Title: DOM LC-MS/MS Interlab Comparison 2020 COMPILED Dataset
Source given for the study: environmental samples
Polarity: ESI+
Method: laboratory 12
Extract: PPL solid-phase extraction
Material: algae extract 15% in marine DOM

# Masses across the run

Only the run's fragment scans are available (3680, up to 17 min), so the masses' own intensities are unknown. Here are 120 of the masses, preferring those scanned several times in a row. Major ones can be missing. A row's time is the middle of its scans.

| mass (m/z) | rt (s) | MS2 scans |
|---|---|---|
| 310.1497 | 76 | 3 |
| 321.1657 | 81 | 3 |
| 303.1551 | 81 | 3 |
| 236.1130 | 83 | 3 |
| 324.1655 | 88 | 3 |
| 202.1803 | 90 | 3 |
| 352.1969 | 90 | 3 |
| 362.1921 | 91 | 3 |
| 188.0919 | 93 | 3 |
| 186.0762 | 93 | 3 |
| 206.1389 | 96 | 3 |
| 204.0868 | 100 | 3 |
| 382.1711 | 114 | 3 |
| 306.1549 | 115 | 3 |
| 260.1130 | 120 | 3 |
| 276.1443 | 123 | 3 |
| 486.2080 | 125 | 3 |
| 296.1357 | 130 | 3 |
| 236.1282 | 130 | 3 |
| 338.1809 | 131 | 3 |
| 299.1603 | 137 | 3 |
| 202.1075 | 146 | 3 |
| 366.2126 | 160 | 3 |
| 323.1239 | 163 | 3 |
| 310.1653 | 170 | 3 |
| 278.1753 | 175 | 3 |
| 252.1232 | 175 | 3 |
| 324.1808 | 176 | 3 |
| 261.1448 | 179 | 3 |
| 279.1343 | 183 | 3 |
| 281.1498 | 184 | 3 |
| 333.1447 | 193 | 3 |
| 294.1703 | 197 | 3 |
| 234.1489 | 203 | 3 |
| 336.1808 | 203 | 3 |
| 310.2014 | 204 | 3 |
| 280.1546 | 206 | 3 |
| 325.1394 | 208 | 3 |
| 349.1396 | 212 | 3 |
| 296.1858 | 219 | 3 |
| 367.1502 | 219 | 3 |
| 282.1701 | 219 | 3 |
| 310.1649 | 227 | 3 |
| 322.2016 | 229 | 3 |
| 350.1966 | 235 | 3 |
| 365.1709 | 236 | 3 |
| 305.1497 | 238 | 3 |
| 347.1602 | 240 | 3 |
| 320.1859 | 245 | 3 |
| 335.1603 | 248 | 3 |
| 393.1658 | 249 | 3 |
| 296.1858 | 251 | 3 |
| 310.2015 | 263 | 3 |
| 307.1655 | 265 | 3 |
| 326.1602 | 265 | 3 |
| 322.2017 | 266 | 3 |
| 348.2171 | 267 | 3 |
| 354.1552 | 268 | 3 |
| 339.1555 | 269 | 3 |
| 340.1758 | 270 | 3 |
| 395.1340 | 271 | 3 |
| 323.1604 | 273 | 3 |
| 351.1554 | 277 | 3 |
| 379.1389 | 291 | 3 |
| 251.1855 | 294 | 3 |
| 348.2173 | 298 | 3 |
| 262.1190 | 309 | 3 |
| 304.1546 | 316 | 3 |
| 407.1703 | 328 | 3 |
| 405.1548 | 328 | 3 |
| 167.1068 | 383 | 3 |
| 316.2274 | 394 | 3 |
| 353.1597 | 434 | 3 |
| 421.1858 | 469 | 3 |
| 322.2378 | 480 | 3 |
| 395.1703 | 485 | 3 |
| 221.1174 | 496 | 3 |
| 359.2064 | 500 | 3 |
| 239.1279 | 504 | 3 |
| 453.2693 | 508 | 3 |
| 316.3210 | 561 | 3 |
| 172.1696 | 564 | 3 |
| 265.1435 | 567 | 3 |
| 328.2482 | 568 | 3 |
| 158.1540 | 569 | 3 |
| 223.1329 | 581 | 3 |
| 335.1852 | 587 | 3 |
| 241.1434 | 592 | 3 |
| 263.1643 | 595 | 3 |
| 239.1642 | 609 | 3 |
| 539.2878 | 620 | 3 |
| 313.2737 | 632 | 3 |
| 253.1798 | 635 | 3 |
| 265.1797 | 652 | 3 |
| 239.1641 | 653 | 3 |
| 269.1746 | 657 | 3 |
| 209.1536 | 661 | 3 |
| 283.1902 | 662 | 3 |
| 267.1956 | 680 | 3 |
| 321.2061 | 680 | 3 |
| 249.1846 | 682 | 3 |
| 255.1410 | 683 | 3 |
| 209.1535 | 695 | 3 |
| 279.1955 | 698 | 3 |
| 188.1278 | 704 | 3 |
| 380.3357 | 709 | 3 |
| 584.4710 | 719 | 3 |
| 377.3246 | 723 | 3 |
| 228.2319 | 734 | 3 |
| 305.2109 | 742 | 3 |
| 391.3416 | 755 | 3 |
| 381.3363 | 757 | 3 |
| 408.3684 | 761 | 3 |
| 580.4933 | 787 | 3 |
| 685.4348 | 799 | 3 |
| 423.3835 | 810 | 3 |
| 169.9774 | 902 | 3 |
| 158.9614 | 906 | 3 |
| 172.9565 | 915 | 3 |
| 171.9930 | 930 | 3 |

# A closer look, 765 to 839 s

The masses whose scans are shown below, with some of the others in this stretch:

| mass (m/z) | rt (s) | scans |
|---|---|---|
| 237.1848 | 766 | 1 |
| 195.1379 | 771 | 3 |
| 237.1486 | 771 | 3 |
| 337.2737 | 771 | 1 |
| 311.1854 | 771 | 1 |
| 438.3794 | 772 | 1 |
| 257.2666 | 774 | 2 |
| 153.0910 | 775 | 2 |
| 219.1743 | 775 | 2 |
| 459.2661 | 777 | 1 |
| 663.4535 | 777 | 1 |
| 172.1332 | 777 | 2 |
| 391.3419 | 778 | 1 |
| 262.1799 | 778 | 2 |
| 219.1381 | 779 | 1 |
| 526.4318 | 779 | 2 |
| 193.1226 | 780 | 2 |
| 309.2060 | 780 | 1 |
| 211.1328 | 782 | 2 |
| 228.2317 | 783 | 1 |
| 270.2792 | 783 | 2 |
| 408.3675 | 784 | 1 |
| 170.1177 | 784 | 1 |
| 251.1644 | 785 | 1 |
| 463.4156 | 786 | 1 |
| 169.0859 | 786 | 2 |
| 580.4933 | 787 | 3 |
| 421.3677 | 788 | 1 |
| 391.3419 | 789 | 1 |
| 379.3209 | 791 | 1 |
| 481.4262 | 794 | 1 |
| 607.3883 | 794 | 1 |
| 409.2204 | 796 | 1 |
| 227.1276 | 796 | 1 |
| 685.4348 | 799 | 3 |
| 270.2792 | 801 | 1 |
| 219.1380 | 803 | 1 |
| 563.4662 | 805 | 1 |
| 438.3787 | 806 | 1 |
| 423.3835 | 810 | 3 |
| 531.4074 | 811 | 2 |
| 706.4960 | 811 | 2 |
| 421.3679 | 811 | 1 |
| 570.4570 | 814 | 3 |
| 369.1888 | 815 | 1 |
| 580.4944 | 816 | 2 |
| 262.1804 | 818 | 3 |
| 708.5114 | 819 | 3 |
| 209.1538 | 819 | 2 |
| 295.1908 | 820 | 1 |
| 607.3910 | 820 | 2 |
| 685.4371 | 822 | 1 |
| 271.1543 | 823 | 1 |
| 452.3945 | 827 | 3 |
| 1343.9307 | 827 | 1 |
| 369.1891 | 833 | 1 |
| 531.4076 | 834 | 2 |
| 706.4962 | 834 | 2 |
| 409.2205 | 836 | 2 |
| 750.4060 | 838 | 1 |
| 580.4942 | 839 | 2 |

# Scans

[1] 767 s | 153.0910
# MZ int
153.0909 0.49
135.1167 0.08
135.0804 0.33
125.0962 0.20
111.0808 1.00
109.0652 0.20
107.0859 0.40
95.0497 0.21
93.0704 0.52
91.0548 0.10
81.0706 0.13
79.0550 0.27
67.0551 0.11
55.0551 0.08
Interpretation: Composition C9H13O2+; not identified further. Estimated probability 1.00.
Assigned peaks:
  m/z 153.0909 precursor
  m/z 135.0804 C9H11O+
  m/z 125.0962 C8H13O+
  m/z 111.0808 C7H11O+
  m/z 109.0652 C7H9O+
  m/z 107.0859 C8H11+
  m/z 95.0497 C6H7O+
  m/z 93.0704 C7H9+
  m/z 91.0548 C7H7+
  m/z 81.0706 C6H9+
  m/z 79.0550 C6H7+
  m/z 67.0551 C5H7+
  m/z 55.0551 C4H7+

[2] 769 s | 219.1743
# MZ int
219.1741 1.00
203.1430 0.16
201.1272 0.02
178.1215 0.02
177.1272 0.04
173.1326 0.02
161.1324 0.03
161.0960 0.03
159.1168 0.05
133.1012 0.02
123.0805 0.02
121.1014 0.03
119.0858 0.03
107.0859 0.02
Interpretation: Composition C15H23O+; not identified further. Estimated probability 1.00.
Assigned peaks:
  m/z 219.1741 precursor
  m/z 203.1430 C14H19O+
  m/z 177.1272 C12H17O+
  m/z 173.1326 C13H17+
  m/z 161.1324 C12H17+
  m/z 161.0960 C11H13O+
  m/z 159.1168 C12H15+
  m/z 119.0858 C9H11+
  m/z 107.0859 C8H11+

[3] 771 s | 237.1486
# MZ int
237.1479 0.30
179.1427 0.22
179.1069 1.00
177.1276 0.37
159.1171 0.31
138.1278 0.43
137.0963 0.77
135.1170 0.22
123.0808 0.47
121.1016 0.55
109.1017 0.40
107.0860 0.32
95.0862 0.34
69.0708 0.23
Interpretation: Composition C14H21O3+; not identified further. Estimated probability 1.00.
Assigned peaks:
  m/z 237.1479 precursor
  m/z 179.1427 C12H19O+
  m/z 179.1069 C11H15O2+
  m/z 177.1276 C12H17O+
  m/z 159.1171 C12H15+
  m/z 137.0963 C9H13O+
  m/z 135.1170 C10H15+
  m/z 109.1017 C8H13+
  m/z 107.0860 C8H11+
  m/z 95.0862 C7H11+
  m/z 69.0708 C5H9+
Ranked candidates for C14H20O3 [M+H]+:
  CC(=O)C=C(C)C12OOC(C=C1C)CC2(C)C: 19%
  CC(=O)C=C(C)C12OC1(C)C1OC1CC2(C)C: 5%
  not listed: 76%

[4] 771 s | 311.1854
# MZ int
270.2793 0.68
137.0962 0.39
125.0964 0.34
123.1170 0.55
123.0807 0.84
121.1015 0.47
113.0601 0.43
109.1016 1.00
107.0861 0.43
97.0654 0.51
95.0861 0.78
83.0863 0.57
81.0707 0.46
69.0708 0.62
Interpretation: Composition C17H27O5+; not identified further. This ion alone may not settle the call. Estimated probability 0.91.
Assigned peaks:
  m/z 137.0962 C9H13O+
  m/z 125.0964 C8H13O+
  m/z 123.1170 C9H15+
  m/z 113.0601 C6H9O2+
  m/z 109.1016 C8H13+
  m/z 107.0861 C8H11+
  m/z 97.0654 C6H9O+
  m/z 95.0861 C7H11+
  m/z 83.0863 C6H11+
  m/z 81.0707 C6H9+
  m/z 69.0708 C5H9+

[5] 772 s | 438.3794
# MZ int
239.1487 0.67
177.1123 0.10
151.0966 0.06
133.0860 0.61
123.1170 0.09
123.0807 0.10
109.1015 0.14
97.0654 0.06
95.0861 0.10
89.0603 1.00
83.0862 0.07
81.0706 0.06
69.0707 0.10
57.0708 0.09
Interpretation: Ion C23H52NO6+, likely [M+NH4]+ of C23H48O6; structure open. Estimated probability 0.90. Likely class: Organooxygen compounds.
Assigned peaks:
  m/z 239.1487 C10H23O6+
  m/z 151.0966 C6H15O4+
  m/z 123.1170 C9H15+
  m/z 109.1015 C8H13+
  m/z 97.0654 C6H9O+
  m/z 95.0861 C7H11+
  m/z 83.0862 C6H11+
  m/z 81.0706 C6H9+
  m/z 69.0707 C5H9+
  m/z 57.0708 C4H9+

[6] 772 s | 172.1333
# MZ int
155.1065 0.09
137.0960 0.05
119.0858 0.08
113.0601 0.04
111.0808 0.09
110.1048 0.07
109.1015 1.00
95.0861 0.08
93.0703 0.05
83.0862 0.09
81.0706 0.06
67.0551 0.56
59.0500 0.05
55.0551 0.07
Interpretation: Composition C9H18NO2+; not identified further. Estimated probability 1.00.
Assigned peaks:
  m/z 155.1065 C9H15O2+
  m/z 137.0960 C9H13O+
  m/z 119.0858 C9H11+
  m/z 113.0601 C6H9O2+
  m/z 111.0808 C7H11O+
  m/z 109.1015 C8H13+
  m/z 95.0861 C7H11+
  m/z 93.0703 C7H9+
  m/z 83.0862 C6H11+
  m/z 81.0706 C6H9+
  m/z 67.0551 C5H7+
  m/z 59.0500 C3H7O+
  m/z 55.0551 C4H7+

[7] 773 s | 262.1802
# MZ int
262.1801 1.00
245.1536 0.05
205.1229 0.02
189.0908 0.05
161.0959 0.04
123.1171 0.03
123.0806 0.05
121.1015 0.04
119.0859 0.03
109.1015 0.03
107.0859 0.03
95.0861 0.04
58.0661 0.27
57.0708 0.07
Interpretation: Composition C16H24NO2+; not identified further. Estimated probability 0.91.
Assigned peaks:
  m/z 262.1801 precursor
  m/z 245.1536 C16H21O2+
  m/z 205.1229 C13H17O2+
  m/z 189.0908 C12H13O2+
  m/z 161.0959 C11H13O+
  m/z 123.1171 C9H15+
  m/z 119.0859 C9H11+
  m/z 109.1015 C8H13+
  m/z 107.0859 C8H11+
  m/z 95.0861 C7H11+
  m/z 58.0661 C3H8N+
  m/z 57.0708 C4H9+

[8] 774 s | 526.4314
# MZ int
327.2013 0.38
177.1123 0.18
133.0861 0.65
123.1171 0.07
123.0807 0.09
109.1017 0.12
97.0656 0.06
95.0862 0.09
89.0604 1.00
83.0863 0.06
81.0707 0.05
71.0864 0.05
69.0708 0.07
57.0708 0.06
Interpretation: Ion C27H60NO8+, likely [M+NH4]+ of C27H56O8; structure open. Estimated probability 0.93.
Assigned peaks:
  m/z 327.2013 C14H31O8+
  m/z 123.1171 C9H15+
  m/z 109.1017 C8H13+
  m/z 97.0656 C6H9O+
  m/z 95.0862 C7H11+
  m/z 83.0863 C6H11+
  m/z 81.0707 C6H9+
  m/z 71.0864 C5H11+
  m/z 69.0708 C5H9+
  m/z 57.0708 C4H9+
Ranked candidates for C27H56O8 [M+NH4]+:
  CCCCCCCCCCCCCOCCOCCOCCOCCOCCOCCOCCO: 19%
  CCCCCCCCCCCC(C)OCCOCCOCCOCCOCCOCCOCCO (in silico): 10%
  not listed: 71%

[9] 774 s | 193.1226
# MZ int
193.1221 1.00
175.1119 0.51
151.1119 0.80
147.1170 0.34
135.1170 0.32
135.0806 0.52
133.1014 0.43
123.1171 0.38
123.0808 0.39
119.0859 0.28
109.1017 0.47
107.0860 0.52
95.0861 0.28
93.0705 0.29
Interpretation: Composition C12H17O2+; not identified further. Estimated probability 1.00.
Assigned peaks:
  m/z 193.1221 precursor
  m/z 175.1119 C12H15O+
  m/z 151.1119 C10H15O+
  m/z 147.1170 C11H15+
  m/z 135.1170 C10H15+
  m/z 135.0806 C9H11O+
  m/z 123.1171 C9H15+
  m/z 119.0859 C9H11+
  m/z 109.1017 C8H13+
  m/z 107.0860 C8H11+
  m/z 95.0861 C7H11+
  m/z 93.0705 C7H9+

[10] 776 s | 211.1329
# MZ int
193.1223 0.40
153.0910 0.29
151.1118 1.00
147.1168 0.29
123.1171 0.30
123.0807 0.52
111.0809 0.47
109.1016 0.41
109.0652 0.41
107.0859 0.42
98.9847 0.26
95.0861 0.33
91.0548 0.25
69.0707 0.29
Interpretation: Ion C12H19O3+, likely [M+H]+ of C12H18O3; structure open. Estimated probability 0.82.
Assigned peaks:
  m/z 193.1223 C12H17O2+
  m/z 153.0910 C9H13O2+
  m/z 151.1118 C10H15O+
  m/z 147.1168 C11H15+
  m/z 123.1171 C9H15+
  m/z 111.0809 C7H11O+
  m/z 109.1016 C8H13+
  m/z 109.0652 C7H9O+
  m/z 107.0859 C8H11+
  m/z 95.0861 C7H11+
  m/z 91.0548 C7H7+
  m/z 69.0707 C5H9+

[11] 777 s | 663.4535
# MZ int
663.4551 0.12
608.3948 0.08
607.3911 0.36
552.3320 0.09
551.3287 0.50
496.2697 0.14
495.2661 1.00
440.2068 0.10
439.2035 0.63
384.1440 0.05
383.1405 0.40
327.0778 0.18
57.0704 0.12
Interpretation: C42H63O4P, seen as [M+H]+. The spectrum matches Tris(2,4-di-tert-butylphenyl)phosphate, CC(C)(C)c1ccc(OP(=O)(Oc2ccc(C(C)(C)C)cc2C(C)(C)C)Oc2ccc(C(C)(C)C)cc2C(C)(C)C)c(C(C)(C)C)c1 (MSI level 2). Compound class: Organic acids and derivatives > Organic phosphoric acids and derivatives.
Assigned peaks:
  m/z 663.4551 precursor
  m/z 607.3911 C38H56O4P+
  m/z 551.3287 C34H48O4P+
  m/z 495.2661 C30H40O4P+
  m/z 439.2035 C26H32O4P+
  m/z 383.1405 C22H24O4P+
  m/z 327.0778 C18H16O4P+

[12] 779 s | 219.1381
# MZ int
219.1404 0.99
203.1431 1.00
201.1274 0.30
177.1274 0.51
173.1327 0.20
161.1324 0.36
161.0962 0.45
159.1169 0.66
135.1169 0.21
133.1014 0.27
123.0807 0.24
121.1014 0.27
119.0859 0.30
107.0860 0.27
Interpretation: Composition C14H19O2+; not identified further. Estimated probability 1.00.
Assigned peaks:
  m/z 219.1404 precursor
  m/z 201.1274 C14H17O+
  m/z 177.1274 C12H17O+
  m/z 173.1327 C13H17+
  m/z 161.1324 C12H17+
  m/z 161.0962 C11H13O+
  m/z 159.1169 C12H15+
  m/z 135.1169 C10H15+
  m/z 119.0859 C9H11+
  m/z 107.0860 C8H11+

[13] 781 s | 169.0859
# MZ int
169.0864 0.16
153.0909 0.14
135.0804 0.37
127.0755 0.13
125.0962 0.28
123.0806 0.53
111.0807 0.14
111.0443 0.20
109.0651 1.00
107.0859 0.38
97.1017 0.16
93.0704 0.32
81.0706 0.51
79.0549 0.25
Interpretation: Composition C9H13O3+; not identified further. Estimated probability 0.99.
Assigned peaks:
  m/z 169.0864 precursor
  m/z 127.0755 C7H11O2+
  m/z 125.0962 C8H13O+
  m/z 111.0807 C7H11O+
  m/z 111.0443 C6H7O2+
  m/z 109.0651 C7H9O+
  m/z 107.0859 C8H11+
  m/z 97.1017 C7H13+
  m/z 93.0704 C7H9+
  m/z 81.0706 C6H9+
  m/z 79.0549 C6H7+

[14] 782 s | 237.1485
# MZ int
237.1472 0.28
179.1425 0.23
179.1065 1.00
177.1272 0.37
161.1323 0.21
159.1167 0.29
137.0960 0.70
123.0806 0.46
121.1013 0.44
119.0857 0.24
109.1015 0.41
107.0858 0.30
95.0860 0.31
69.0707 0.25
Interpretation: Composition C14H21O3+; not identified further. Estimated probability 1.00.
Assigned peaks:
  m/z 237.1472 precursor
  m/z 179.1065 C11H15O2+
  m/z 177.1272 C12H17O+
  m/z 161.1323 C12H17+
  m/z 159.1167 C12H15+
  m/z 137.0960 C9H13O+
  m/z 119.0857 C9H11+
  m/z 109.1015 C8H13+
  m/z 107.0858 C8H11+
  m/z 95.0860 C7H11+
  m/z 69.0707 C5H9+
Ranked candidates for C14H20O3 [M+H]+:
  CC(=O)C=C(C)C12OOC(C=C1C)CC2(C)C: 19%
  CC(=O)C=C(C)C12OC1(C)C1OC1CC2(C)C: 5%
  not listed: 76%

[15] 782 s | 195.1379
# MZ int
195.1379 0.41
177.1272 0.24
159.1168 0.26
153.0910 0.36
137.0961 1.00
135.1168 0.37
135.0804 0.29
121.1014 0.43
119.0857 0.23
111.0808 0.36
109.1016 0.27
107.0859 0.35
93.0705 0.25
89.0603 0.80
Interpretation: Composition C12H19O2+; not identified further. Estimated probability 1.00.
Assigned peaks:
  m/z 195.1379 precursor
  m/z 177.1272 C12H17O+
  m/z 159.1168 C12H15+
  m/z 153.0910 C9H13O2+
  m/z 137.0961 C9H13O+
  m/z 135.1168 C10H15+
  m/z 135.0804 C9H11O+
  m/z 119.0857 C9H11+
  m/z 111.0808 C7H11O+
  m/z 109.1016 C8H13+
  m/z 107.0859 C8H11+
  m/z 93.0705 C7H9+

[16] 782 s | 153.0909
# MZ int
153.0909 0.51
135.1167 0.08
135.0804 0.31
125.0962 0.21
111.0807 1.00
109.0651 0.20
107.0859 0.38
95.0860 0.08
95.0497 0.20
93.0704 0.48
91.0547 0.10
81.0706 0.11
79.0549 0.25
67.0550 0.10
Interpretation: Composition C9H13O2+; not identified further. Estimated probability 1.00.
Assigned peaks:
  m/z 153.0909 precursor
  m/z 135.0804 C9H11O+
  m/z 125.0962 C8H13O+
  m/z 111.0807 C7H11O+
  m/z 109.0651 C7H9O+
  m/z 107.0859 C8H11+
  m/z 95.0860 C7H11+
  m/z 95.0497 C6H7O+
  m/z 93.0704 C7H9+
  m/z 91.0547 C7H7+
  m/z 81.0706 C6H9+
  m/z 79.0549 C6H7+
  m/z 67.0550 C5H7+

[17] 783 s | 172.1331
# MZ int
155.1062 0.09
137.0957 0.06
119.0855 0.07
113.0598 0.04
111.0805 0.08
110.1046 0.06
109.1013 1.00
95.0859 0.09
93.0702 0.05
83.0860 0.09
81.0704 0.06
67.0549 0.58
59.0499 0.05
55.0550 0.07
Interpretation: Composition C9H18NO2+; not identified further. Estimated probability 1.00.
Assigned peaks:
  m/z 155.1062 C9H15O2+
  m/z 137.0957 C9H13O+
  m/z 119.0855 C9H11+
  m/z 113.0598 C6H9O2+
  m/z 111.0805 C7H11O+
  m/z 109.1013 C8H13+
  m/z 95.0859 C7H11+
  m/z 93.0702 C7H9+
  m/z 83.0860 C6H11+
  m/z 81.0704 C6H9+
  m/z 67.0549 C5H7+
  m/z 59.0499 C3H7O+
  m/z 55.0550 C4H7+

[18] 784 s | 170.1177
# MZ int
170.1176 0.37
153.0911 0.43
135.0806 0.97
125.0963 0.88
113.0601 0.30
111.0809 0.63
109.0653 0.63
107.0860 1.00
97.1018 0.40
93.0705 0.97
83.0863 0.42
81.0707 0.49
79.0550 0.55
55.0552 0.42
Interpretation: Composition C9H16NO2+; not identified further. Estimated probability 1.00.
Assigned peaks:
  m/z 170.1176 precursor
  m/z 153.0911 C9H13O2+
  m/z 135.0806 C9H11O+
  m/z 125.0963 C8H13O+
  m/z 113.0601 C6H9O2+
  m/z 111.0809 C7H11O+
  m/z 109.0653 C7H9O+
  m/z 107.0860 C8H11+
  m/z 97.1018 C7H13+
  m/z 93.0705 C7H9+
  m/z 83.0863 C6H11+
  m/z 81.0707 C6H9+
  m/z 79.0550 C6H7+
  m/z 55.0552 C4H7+

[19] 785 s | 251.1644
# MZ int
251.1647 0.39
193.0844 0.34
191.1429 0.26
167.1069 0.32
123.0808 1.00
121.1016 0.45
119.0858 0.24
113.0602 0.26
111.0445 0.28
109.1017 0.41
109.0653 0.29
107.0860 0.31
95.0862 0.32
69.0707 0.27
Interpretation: Ion C15H23O3+, likely [M+H]+ of C15H22O3; structure open. Estimated probability 0.72.
Assigned peaks:
  m/z 251.1647 precursor
  m/z 191.1429 C13H19O+
  m/z 167.1069 C10H15O2+
  m/z 119.0858 C9H11+
  m/z 113.0602 C6H9O2+
  m/z 111.0445 C6H7O2+
  m/z 109.1017 C8H13+
  m/z 109.0653 C7H9O+
  m/z 107.0860 C8H11+
  m/z 95.0862 C7H11+
  m/z 69.0707 C5H9+

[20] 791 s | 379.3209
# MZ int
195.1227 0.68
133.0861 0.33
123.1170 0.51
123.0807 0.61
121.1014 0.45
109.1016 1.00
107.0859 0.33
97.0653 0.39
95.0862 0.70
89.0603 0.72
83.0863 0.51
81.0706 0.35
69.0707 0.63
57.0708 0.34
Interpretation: Ion formula probably C24H43O3+. Estimated probability 0.76.
Assigned peaks:
  m/z 123.1170 C9H15+
  m/z 109.1016 C8H13+
  m/z 107.0859 C8H11+
  m/z 97.0653 C6H9O+
  m/z 95.0862 C7H11+
  m/z 83.0863 C6H11+
  m/z 81.0706 C6H9+
  m/z 69.0707 C5H9+
  m/z 57.0708 C4H9+

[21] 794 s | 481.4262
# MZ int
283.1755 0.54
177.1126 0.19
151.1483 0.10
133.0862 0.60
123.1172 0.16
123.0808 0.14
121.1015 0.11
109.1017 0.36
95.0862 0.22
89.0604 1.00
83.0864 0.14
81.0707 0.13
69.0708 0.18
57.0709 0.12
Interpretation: By mass alone: 151.1483 C11H19+, 123.1172 C9H15+, 109.1017 C8H13+, 95.0862 C7H11+, 89.0604 C4H9O2+, 83.0864 C6H11+, 81.0707 C6H9+. Commonly read as 89.0604 (polyethylene glycol unit), though other structures fit.

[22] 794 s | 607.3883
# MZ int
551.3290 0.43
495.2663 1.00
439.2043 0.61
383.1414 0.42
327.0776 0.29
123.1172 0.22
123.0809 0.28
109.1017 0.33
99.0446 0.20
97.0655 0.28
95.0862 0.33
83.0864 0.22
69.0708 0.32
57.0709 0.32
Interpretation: By mass alone: 123.1172 C9H15+, 109.1017 C8H13+, 99.0446 C5H7O2+, 97.0655 C6H9O+, 95.0862 C7H11+, 83.0864 C6H11+.

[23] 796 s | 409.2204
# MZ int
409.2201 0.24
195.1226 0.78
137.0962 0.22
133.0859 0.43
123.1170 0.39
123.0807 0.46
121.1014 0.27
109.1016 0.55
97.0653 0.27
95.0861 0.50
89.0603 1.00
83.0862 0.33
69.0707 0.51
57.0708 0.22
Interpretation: Ion C20H34NaO7+, likely [M+Na]+ of C20H34O7; structure open. Estimated probability 0.87.
Assigned peaks:
  m/z 409.2201 precursor
  m/z 195.1226 C8H19O5+
  m/z 137.0962 C9H13O+
  m/z 123.1170 C9H15+
  m/z 109.1016 C8H13+
  m/z 97.0653 C6H9O+
  m/z 95.0861 C7H11+
  m/z 89.0603 C4H9O2+
  m/z 83.0862 C6H11+
  m/z 69.0707 C5H9+
  m/z 57.0708 C4H9+

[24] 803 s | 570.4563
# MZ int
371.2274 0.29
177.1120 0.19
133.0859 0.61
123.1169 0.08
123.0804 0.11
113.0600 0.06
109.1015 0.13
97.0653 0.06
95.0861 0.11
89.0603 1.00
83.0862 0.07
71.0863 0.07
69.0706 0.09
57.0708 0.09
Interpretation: Ion C29H64NO9+, likely [M+NH4]+ of C29H60O9; structure open. Estimated probability 0.90. Likely class: Organooxygen compounds.
Assigned peaks:
  m/z 371.2274 C16H35O9+
  m/z 177.1120 C8H17O4+
  m/z 123.1169 C9H15+
  m/z 113.0600 C6H9O2+
  m/z 109.1015 C8H13+
  m/z 97.0653 C6H9O+
  m/z 95.0861 C7H11+
  m/z 89.0603 C4H9O2+
  m/z 83.0862 C6H11+
  m/z 71.0863 C5H11+
  m/z 69.0706 C5H9+
  m/z 57.0708 C4H9+

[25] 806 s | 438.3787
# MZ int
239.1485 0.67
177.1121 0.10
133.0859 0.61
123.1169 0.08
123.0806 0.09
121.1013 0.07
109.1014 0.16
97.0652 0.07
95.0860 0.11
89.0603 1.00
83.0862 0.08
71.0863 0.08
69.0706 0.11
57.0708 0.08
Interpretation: Ion C23H52NO6+, likely [M+NH4]+ of C23H48O6; structure open. Estimated probability 0.90.
Assigned peaks:
  m/z 123.1169 C9H15+
  m/z 109.1014 C8H13+
  m/z 97.0652 C6H9O+
  m/z 95.0860 C7H11+
  m/z 83.0862 C6H11+
  m/z 71.0863 C5H11+
  m/z 69.0706 C5H9+
  m/z 57.0708 C4H9+

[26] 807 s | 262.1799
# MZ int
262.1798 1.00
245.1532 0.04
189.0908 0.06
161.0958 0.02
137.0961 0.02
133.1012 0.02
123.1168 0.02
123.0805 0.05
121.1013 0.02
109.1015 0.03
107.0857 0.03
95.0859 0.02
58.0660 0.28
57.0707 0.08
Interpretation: Ion formula probably C16H24NO2+. A better scan would help confirm this. Estimated probability 0.89.
Assigned peaks:
  m/z 262.1798 precursor
  m/z 189.0908 C12H13O2+
  m/z 161.0958 C11H13O+
  m/z 137.0961 C9H13O+
  m/z 123.1168 C9H15+
  m/z 109.1015 C8H13+
  m/z 107.0857 C8H11+
  m/z 95.0859 C7H11+
  m/z 58.0660 C3H8N+
  m/z 57.0707 C4H9+

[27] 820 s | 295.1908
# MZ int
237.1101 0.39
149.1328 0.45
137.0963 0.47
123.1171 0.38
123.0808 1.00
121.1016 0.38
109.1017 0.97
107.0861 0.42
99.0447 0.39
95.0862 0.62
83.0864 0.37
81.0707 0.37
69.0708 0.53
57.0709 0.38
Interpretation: Ion C17H27O4+, likely [M+H]+ of C17H26O4; structure open. Estimated probability 0.87.
Assigned peaks:
  m/z 149.1328 C11H17+
  m/z 137.0963 C9H13O+
  m/z 123.1171 C9H15+
  m/z 109.1017 C8H13+
  m/z 107.0861 C8H11+
  m/z 99.0447 C5H7O2+
  m/z 95.0862 C7H11+
  m/z 83.0864 C6H11+
  m/z 81.0707 C6H9+
  m/z 69.0708 C5H9+
  m/z 57.0709 C4H9+

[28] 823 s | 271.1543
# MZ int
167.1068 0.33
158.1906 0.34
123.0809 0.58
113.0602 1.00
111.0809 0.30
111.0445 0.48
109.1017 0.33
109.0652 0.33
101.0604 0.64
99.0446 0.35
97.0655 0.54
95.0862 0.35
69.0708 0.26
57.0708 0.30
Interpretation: Ion C14H23O5+, likely [M+H]+ of C14H22O5; structure open. Estimated probability 0.97.
Assigned peaks:
  m/z 167.1068 C10H15O2+
  m/z 113.0602 C6H9O2+
  m/z 111.0809 C7H11O+
  m/z 111.0445 C6H7O2+
  m/z 109.1017 C8H13+
  m/z 109.0652 C7H9O+
  m/z 101.0604 C5H9O2+
  m/z 99.0446 C5H7O2+
  m/z 97.0655 C6H9O+
  m/z 95.0862 C7H11+
  m/z 69.0708 C5H9+
  m/z 57.0708 C4H9+

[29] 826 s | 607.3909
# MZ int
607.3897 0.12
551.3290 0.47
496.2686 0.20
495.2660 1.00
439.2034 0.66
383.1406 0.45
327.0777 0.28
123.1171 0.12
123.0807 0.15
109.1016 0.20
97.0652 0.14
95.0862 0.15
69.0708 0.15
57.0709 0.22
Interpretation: Ion C38H56O4P+, likely [M+H]+ of C38H55O4P; structure open. Estimated probability 0.78. Likely class: Organic phosphoric acids and derivatives.
Assigned peaks:
  m/z 607.3897 precursor
  m/z 551.3290 C34H48O4P+
  m/z 495.2660 C30H40O4P+
  m/z 439.2034 C26H32O4P+
  m/z 383.1406 C22H24O4P+
  m/z 123.1171 C9H15+
  m/z 109.1016 C8H13+
  m/z 97.0652 C6H9O+
  m/z 95.0862 C7H11+
  m/z 69.0708 C5H9+
  m/z 57.0709 C4H9+
Ranked candidates for C38H55O4P [M+H]+:
  CC(C)(C)c1ccc(OP(=O)(Oc2ccc(C(C)(C)C)cc2C(C)(C)C)Oc2ccc(C(C)(C)C)cc2C(C)(C)C)cc1 (in silico): 20%
  not listed: 80%

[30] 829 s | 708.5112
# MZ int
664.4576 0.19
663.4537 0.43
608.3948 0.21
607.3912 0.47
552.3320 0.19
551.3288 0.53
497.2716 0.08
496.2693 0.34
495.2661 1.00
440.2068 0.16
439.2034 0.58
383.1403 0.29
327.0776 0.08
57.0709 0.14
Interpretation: Losses from the precursor: C2H7N to 663.4537.

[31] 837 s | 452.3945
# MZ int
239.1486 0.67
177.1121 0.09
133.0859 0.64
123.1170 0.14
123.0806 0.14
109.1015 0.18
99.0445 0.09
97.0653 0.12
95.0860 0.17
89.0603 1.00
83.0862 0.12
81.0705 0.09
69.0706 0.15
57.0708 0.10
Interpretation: Ion formula probably C24H54NO6+. A better scan would help confirm this. Estimated probability 0.73.
Assigned peaks:
  m/z 123.1170 C9H15+
  m/z 109.1015 C8H13+
  m/z 99.0445 C5H7O2+
  m/z 97.0653 C6H9O+
  m/z 95.0860 C7H11+
  m/z 83.0862 C6H11+
  m/z 81.0705 C6H9+
  m/z 69.0706 C5H9+
  m/z 57.0708 C4H9+
Ranked candidates for C24H50O6 [M+NH4]+:
  CCCCCCCCCCCCCCOCCOCCOCCOCCOCCO: 25%
  not listed: 75%

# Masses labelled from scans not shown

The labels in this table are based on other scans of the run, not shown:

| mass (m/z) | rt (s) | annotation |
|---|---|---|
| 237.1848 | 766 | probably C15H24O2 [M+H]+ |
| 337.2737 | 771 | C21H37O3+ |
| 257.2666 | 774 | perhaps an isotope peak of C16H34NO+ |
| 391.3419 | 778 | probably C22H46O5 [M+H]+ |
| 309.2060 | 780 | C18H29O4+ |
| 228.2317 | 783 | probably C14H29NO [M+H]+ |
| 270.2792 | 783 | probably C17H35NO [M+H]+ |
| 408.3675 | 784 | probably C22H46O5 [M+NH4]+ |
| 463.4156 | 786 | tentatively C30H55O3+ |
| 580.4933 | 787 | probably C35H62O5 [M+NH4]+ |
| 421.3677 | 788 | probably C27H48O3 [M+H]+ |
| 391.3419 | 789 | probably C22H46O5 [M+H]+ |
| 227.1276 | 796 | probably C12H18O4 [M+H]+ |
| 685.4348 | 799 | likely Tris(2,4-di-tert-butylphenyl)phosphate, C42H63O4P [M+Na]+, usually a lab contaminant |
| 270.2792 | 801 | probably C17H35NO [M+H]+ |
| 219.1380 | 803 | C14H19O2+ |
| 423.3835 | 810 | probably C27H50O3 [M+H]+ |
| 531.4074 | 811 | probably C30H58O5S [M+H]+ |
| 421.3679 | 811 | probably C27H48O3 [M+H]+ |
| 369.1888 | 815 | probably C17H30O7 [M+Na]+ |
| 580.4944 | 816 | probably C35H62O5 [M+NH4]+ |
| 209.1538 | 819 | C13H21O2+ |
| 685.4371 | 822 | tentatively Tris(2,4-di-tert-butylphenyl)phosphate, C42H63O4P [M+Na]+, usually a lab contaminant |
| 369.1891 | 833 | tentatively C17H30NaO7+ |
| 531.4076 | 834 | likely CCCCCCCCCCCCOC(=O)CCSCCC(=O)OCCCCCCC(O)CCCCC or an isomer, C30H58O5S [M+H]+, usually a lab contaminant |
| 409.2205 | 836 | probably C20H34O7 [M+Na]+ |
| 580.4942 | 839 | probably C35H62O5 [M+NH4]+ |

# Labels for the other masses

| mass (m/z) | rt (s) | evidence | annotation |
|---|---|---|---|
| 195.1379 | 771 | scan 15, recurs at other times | C12H19O2+ (perhaps background, or a peak's tail) |
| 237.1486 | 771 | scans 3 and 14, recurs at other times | C14H21O3+ (perhaps background, or a peak's tail) |
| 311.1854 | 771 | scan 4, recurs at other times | probably C17H27O5+ (perhaps background, or a peak's tail) |
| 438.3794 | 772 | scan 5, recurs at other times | probably C23H48O6 [M+NH4]+ (perhaps background, or a peak's tail) |
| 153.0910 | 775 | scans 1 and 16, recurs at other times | C9H13O2+ (perhaps background, or a peak's tail) |
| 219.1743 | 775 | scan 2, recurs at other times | C15H23O+ (perhaps background, or a peak's tail) |
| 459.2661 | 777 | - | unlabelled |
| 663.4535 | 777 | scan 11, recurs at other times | putatively Tris(2,4-di-tert-butylphenyl)phosphate, C42H63O4P [M+H]+, usually a lab contaminant (perhaps background, or a peak's tail) |
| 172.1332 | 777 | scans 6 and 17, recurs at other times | C9H18NO2+ (perhaps background, or a peak's tail) |
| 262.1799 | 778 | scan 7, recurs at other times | C16H24NO2+ (perhaps background, or a peak's tail) |
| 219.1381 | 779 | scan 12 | C14H19O2+ |
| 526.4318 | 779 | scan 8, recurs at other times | probably C27H56O8 [M+NH4]+ (perhaps background, or a peak's tail) |
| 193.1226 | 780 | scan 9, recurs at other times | C12H17O2+ (perhaps background, or a peak's tail) |
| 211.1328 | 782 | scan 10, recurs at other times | probably C12H18O3 [M+H]+ (perhaps background, or a peak's tail) |
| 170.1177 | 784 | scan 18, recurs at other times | C9H16NO2+ (perhaps background, or a peak's tail) |
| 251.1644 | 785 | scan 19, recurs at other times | probably C15H22O3 [M+H]+ (perhaps background, or a peak's tail) |
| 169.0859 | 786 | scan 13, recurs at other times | C9H13O3+ (perhaps background, or a peak's tail) |
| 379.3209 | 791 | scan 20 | tentatively C24H43O3+ |
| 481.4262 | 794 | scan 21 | unlabelled |
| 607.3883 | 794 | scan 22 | unlabelled |
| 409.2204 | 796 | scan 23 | probably C20H34O7 [M+Na]+ |
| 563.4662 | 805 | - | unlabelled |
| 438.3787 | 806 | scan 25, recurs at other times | probably C23H48O6 [M+NH4]+ (perhaps background, or a peak's tail) |
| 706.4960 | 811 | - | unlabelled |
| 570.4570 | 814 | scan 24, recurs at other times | probably C29H60O9 [M+NH4]+ (perhaps background, or a peak's tail) |
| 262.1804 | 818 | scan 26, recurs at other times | tentatively C16H24NO2+ (perhaps background, or a peak's tail) |
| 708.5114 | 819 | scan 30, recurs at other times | unlabelled (perhaps background, or a peak's tail) |
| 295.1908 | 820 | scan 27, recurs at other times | probably C17H26O4 [M+H]+ (perhaps background, or a peak's tail) |
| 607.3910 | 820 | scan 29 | probably C38H55O4P [M+H]+ |
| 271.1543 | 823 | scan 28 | probably C14H22O5 [M+H]+ |
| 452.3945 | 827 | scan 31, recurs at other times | tentatively C24H54NO6+ (perhaps background, or a peak's tail) |
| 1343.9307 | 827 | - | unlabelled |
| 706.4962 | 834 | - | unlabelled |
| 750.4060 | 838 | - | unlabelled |